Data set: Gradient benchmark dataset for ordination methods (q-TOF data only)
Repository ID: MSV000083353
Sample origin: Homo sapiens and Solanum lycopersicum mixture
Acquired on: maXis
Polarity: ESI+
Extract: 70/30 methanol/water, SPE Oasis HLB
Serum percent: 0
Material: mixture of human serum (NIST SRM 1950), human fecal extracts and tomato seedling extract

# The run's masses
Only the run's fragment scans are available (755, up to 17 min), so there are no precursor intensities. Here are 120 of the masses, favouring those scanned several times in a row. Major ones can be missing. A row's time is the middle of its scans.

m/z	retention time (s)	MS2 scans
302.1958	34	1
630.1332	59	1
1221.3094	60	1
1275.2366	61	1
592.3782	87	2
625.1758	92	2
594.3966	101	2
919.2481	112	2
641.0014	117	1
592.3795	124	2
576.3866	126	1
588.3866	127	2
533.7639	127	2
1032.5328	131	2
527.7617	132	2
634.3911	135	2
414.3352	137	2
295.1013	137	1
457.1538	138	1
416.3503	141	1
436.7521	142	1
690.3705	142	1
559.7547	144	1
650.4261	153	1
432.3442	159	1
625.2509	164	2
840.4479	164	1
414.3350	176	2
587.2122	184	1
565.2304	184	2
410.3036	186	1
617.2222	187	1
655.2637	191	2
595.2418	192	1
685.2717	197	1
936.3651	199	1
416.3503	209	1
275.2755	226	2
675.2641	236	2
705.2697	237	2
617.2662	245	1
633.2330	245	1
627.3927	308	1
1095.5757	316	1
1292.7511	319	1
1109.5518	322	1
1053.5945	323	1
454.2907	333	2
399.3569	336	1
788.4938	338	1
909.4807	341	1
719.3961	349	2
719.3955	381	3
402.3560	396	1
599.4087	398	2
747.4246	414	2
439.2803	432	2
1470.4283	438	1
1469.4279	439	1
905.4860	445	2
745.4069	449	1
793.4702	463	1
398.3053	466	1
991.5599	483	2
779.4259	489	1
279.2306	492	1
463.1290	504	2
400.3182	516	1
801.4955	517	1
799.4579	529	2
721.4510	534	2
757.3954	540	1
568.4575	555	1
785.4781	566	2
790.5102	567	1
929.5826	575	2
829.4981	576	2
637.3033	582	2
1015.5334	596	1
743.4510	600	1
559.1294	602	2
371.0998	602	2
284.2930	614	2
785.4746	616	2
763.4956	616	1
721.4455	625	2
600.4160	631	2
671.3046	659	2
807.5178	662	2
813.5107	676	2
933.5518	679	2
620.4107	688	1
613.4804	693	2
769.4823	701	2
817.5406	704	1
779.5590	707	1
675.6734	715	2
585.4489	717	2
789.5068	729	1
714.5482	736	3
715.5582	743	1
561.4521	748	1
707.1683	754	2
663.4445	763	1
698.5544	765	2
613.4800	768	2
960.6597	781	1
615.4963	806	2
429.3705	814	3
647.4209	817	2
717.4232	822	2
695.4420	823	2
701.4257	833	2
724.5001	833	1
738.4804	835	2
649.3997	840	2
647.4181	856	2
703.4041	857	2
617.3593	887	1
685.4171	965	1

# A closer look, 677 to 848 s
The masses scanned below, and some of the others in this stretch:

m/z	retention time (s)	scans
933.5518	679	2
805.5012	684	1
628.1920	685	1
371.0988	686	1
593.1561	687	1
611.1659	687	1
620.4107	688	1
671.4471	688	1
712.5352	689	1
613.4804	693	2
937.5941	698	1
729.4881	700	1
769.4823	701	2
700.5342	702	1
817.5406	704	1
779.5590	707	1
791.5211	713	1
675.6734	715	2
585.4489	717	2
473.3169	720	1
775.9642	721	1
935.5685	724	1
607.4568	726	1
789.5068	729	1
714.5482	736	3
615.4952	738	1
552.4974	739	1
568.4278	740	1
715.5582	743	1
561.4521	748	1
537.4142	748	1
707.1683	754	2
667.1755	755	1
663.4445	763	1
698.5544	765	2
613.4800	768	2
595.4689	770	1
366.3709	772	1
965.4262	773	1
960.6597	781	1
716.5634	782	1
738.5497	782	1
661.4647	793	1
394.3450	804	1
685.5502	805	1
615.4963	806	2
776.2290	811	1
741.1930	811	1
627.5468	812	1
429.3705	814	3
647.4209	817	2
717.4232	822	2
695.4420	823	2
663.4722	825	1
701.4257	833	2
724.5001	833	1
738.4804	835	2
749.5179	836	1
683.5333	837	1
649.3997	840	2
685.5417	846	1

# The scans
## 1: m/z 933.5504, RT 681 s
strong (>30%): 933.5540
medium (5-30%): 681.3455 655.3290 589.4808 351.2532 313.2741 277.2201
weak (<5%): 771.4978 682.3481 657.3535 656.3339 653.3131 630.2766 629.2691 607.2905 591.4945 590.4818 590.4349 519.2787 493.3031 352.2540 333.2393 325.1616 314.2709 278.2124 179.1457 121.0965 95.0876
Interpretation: Losses from the precursor: C6H10O5 to 771.4978. Small ions: 121.0965 C4H13N2O2+. No formula scored well. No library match.

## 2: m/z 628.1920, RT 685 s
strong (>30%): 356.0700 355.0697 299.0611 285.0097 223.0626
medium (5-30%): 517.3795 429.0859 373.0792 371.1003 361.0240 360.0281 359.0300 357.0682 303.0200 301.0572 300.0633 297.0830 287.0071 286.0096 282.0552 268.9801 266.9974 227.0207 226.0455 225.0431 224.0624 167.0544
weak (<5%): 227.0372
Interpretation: Likely siloxane background ion. Confidence 0.95.

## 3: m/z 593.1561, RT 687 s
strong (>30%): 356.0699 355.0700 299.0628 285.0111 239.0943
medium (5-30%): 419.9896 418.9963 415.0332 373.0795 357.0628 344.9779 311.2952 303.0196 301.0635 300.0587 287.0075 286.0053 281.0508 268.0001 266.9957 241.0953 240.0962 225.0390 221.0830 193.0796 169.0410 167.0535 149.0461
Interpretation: Likely siloxane background ion. Confidence 0.95.

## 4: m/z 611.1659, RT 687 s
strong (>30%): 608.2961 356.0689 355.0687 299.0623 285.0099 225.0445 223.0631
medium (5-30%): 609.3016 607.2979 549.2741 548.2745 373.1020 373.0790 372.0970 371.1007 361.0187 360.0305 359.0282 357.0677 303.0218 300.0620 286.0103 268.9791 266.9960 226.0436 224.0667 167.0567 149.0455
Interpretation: Likely siloxane background ion. Confidence 0.95.

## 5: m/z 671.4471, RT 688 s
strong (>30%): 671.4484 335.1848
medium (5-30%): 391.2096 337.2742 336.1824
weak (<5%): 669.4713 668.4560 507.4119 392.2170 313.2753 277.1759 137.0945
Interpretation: Assigned product ions: 391.2096 C22H31O6+, 277.1759 C15H26NaO3+, 137.0945 C9H13O+. Ion formula probably C38H64NaO8+.

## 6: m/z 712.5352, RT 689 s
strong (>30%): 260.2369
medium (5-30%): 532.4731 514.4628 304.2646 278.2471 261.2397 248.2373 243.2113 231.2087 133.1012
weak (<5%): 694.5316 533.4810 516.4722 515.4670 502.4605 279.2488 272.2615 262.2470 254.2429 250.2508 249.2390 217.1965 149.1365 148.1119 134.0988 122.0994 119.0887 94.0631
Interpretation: Losses from the precursor: C6H12O6 to 532.4731. Assigned product ions: 278.2471 C18H32NO+, 231.2087 C17H27+, 133.1012 C10H13+. Composition C40H74NO9+; not identified further.

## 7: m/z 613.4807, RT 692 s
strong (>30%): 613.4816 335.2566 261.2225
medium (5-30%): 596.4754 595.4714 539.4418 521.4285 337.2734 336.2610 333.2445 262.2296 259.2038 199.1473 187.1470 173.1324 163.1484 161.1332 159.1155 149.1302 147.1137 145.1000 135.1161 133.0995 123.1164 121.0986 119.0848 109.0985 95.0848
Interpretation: Composition C39H65O5+; not identified further. This scan alone may not settle the call.

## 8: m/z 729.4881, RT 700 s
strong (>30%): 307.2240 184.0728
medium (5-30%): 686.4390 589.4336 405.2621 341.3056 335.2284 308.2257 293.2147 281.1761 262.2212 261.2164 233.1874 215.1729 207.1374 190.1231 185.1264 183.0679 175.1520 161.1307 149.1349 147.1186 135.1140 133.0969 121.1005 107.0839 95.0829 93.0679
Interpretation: Small ions: 121.1005 C9H13+. No formula scored well. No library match.

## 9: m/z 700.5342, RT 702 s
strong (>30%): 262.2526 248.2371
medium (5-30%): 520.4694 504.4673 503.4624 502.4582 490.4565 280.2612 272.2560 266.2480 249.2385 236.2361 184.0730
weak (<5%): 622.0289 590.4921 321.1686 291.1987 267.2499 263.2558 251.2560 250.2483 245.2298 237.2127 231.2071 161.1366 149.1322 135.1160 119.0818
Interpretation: Ion formula probably C39H74NO9+. This scan alone may not settle the call.

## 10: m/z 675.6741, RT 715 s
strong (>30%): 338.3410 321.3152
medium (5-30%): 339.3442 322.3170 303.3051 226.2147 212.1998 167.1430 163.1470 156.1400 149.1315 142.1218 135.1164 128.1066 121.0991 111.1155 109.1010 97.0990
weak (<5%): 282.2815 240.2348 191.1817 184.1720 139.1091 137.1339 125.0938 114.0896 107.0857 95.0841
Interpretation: Assigned product ions: 149.1315 C11H17+, 135.1164 C10H15+. Composition C44H87N2O2+; not identified further.

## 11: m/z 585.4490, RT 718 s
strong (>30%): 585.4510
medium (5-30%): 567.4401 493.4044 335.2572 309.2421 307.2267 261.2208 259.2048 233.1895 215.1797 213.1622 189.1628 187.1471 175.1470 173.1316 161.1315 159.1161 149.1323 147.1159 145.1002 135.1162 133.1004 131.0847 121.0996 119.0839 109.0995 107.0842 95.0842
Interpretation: Fragments: 335.2572 C21H35O3+, 147.1159 C11H15+, 135.1162 C10H15+. Composition C37H61O5+; not identified further. Confidence 1.00.

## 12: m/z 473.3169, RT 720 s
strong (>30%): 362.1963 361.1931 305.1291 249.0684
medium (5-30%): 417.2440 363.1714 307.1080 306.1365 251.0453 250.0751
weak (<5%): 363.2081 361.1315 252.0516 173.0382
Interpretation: Ion C29H46O3P+, likely [M+H]+ of C29H45O3P; structure open.

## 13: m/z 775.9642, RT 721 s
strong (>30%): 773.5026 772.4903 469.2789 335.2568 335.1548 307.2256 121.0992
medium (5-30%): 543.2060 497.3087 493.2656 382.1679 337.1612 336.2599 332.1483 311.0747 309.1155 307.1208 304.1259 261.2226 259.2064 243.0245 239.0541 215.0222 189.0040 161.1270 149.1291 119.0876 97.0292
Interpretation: Small ions: 161.1270 C7H17N2O2+. No formula scored well. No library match.

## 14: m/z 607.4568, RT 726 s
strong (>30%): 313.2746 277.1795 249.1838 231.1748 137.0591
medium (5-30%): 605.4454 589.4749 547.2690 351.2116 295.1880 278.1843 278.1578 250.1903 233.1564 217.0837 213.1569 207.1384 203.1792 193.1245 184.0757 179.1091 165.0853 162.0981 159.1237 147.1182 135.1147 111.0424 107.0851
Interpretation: Small ions: 137.0591 C8H9O2+, 107.0851 C8H11+. No formula scored well. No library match.

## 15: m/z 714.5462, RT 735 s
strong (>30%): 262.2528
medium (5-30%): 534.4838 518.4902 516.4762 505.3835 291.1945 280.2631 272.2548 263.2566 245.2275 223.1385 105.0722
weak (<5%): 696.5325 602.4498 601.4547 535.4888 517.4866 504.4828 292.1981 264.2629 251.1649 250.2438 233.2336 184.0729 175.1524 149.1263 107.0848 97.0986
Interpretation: Composition C40H76NO9+; not identified further. This scan alone may not settle the call.

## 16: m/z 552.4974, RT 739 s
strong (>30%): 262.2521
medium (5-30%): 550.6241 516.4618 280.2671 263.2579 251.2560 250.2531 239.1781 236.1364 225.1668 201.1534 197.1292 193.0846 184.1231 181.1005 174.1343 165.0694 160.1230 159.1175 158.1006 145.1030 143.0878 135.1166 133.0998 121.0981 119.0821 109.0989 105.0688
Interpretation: Small ions: 174.1343 C6H16N5O+, 165.0694 C13H9+, 105.0688 C8H9+. Ranked ion formulas (unconfirmed): C34H66NO4+ 0.17. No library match.

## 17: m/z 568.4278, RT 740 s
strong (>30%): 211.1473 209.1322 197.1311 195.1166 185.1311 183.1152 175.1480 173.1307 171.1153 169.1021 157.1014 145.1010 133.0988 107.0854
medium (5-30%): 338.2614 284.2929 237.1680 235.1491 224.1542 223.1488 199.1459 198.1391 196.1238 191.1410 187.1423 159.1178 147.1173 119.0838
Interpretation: Small ions: 171.1153 C13H15+. No formula scored well. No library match.

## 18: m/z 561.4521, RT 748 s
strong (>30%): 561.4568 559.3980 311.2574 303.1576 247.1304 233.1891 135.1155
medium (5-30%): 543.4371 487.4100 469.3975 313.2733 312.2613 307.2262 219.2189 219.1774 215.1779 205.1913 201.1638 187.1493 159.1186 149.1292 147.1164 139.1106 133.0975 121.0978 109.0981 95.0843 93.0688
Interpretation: Small ions: 147.1164 C11H15+, 139.1106 C9H15O+. No formula scored well. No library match.

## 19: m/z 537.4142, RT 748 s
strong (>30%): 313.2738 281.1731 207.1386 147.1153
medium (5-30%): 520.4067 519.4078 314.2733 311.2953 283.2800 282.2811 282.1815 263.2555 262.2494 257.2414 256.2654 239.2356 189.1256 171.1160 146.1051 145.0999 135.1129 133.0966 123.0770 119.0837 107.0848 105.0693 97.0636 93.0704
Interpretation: Small ions: 171.1160 C13H15+, 145.0999 C11H13+, 133.0966 C5H13N2O2+, 107.0848 C8H11+, 105.0693 C8H9+. No formula scored well. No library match.

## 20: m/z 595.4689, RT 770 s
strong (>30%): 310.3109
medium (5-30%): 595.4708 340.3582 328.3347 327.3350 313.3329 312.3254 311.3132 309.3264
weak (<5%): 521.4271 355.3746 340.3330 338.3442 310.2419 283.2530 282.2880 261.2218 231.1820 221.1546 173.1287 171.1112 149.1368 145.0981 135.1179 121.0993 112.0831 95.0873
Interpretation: Ion formula probably C39H63O4+. This ion alone may not settle the call. Some main peaks are unassigned, so the spectrum may be mixed.

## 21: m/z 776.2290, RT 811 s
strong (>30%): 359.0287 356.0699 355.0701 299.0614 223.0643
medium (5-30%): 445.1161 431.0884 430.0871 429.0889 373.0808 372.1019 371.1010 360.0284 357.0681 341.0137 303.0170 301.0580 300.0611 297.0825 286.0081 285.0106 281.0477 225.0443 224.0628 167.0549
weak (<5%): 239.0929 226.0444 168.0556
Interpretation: Likely siloxane background ion. Confidence 0.95.

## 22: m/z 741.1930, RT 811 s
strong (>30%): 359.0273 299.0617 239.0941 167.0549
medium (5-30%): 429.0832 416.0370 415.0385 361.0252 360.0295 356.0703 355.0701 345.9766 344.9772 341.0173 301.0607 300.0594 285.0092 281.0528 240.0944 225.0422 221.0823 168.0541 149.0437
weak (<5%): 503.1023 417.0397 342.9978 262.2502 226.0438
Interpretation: Small ions: 168.0541 C10H6N3+, 167.0549 C6H7N4O2+, 149.0437 C5H9O5+. No formula scored well. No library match.

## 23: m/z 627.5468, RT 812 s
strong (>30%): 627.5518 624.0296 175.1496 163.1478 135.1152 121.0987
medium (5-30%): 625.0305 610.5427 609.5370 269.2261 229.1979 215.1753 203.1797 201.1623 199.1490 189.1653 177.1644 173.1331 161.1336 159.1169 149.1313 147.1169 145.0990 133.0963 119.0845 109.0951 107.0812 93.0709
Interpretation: Losses from the precursor: H2O to 609.5370. Small ions: 149.1313 C11H17+, 133.0963 C5H13N2O2+, 119.0845 C9H11+, 107.0812 C3H11N2O2+. No formula scored well. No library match.

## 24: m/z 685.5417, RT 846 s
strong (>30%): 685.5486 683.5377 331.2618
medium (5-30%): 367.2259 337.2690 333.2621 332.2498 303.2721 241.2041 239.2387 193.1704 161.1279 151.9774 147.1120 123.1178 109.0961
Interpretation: Small ions: 161.1279 C7H17N2O2+, 147.1120 C6H15N2O2+. No formula scored well. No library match.

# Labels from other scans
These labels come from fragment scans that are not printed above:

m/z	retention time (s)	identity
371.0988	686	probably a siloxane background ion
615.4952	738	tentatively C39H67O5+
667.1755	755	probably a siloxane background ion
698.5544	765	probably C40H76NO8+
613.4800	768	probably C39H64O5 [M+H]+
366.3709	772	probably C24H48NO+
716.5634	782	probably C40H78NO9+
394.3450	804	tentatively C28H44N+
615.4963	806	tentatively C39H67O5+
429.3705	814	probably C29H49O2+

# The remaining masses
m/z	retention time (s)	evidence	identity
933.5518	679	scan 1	unlabelled
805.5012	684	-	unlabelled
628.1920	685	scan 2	probably a siloxane background ion
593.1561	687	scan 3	probably a siloxane background ion
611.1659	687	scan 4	probably a siloxane background ion
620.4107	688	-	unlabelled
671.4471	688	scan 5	tentatively C38H64NaO8+
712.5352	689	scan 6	probably C40H74NO9+
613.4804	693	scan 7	probably C39H65O5+
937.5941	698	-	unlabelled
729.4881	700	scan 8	unlabelled
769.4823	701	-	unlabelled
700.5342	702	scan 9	tentatively C39H74NO9+
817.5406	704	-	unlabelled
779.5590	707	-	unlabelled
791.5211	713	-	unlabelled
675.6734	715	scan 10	probably C44H87N2O2+
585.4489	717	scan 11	C37H61O5+
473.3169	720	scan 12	probably C29H45O3P [M+H]+
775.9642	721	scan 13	unlabelled
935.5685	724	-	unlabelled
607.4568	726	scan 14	unlabelled
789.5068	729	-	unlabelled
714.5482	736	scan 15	probably C40H76NO9+
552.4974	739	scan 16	unlabelled
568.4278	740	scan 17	unlabelled
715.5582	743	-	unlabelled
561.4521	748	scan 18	unlabelled
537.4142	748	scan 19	unlabelled
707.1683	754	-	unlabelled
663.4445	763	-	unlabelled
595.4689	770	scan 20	tentatively C39H63O4+ (the spectrum may be mixed)
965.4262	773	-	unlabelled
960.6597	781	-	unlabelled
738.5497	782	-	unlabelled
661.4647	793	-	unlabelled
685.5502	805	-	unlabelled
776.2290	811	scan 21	probably a siloxane background ion
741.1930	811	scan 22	unlabelled
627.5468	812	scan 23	unlabelled
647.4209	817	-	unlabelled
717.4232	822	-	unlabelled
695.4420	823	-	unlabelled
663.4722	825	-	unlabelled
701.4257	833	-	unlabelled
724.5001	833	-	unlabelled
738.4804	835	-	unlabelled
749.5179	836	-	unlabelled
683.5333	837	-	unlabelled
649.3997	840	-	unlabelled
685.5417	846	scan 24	unlabelled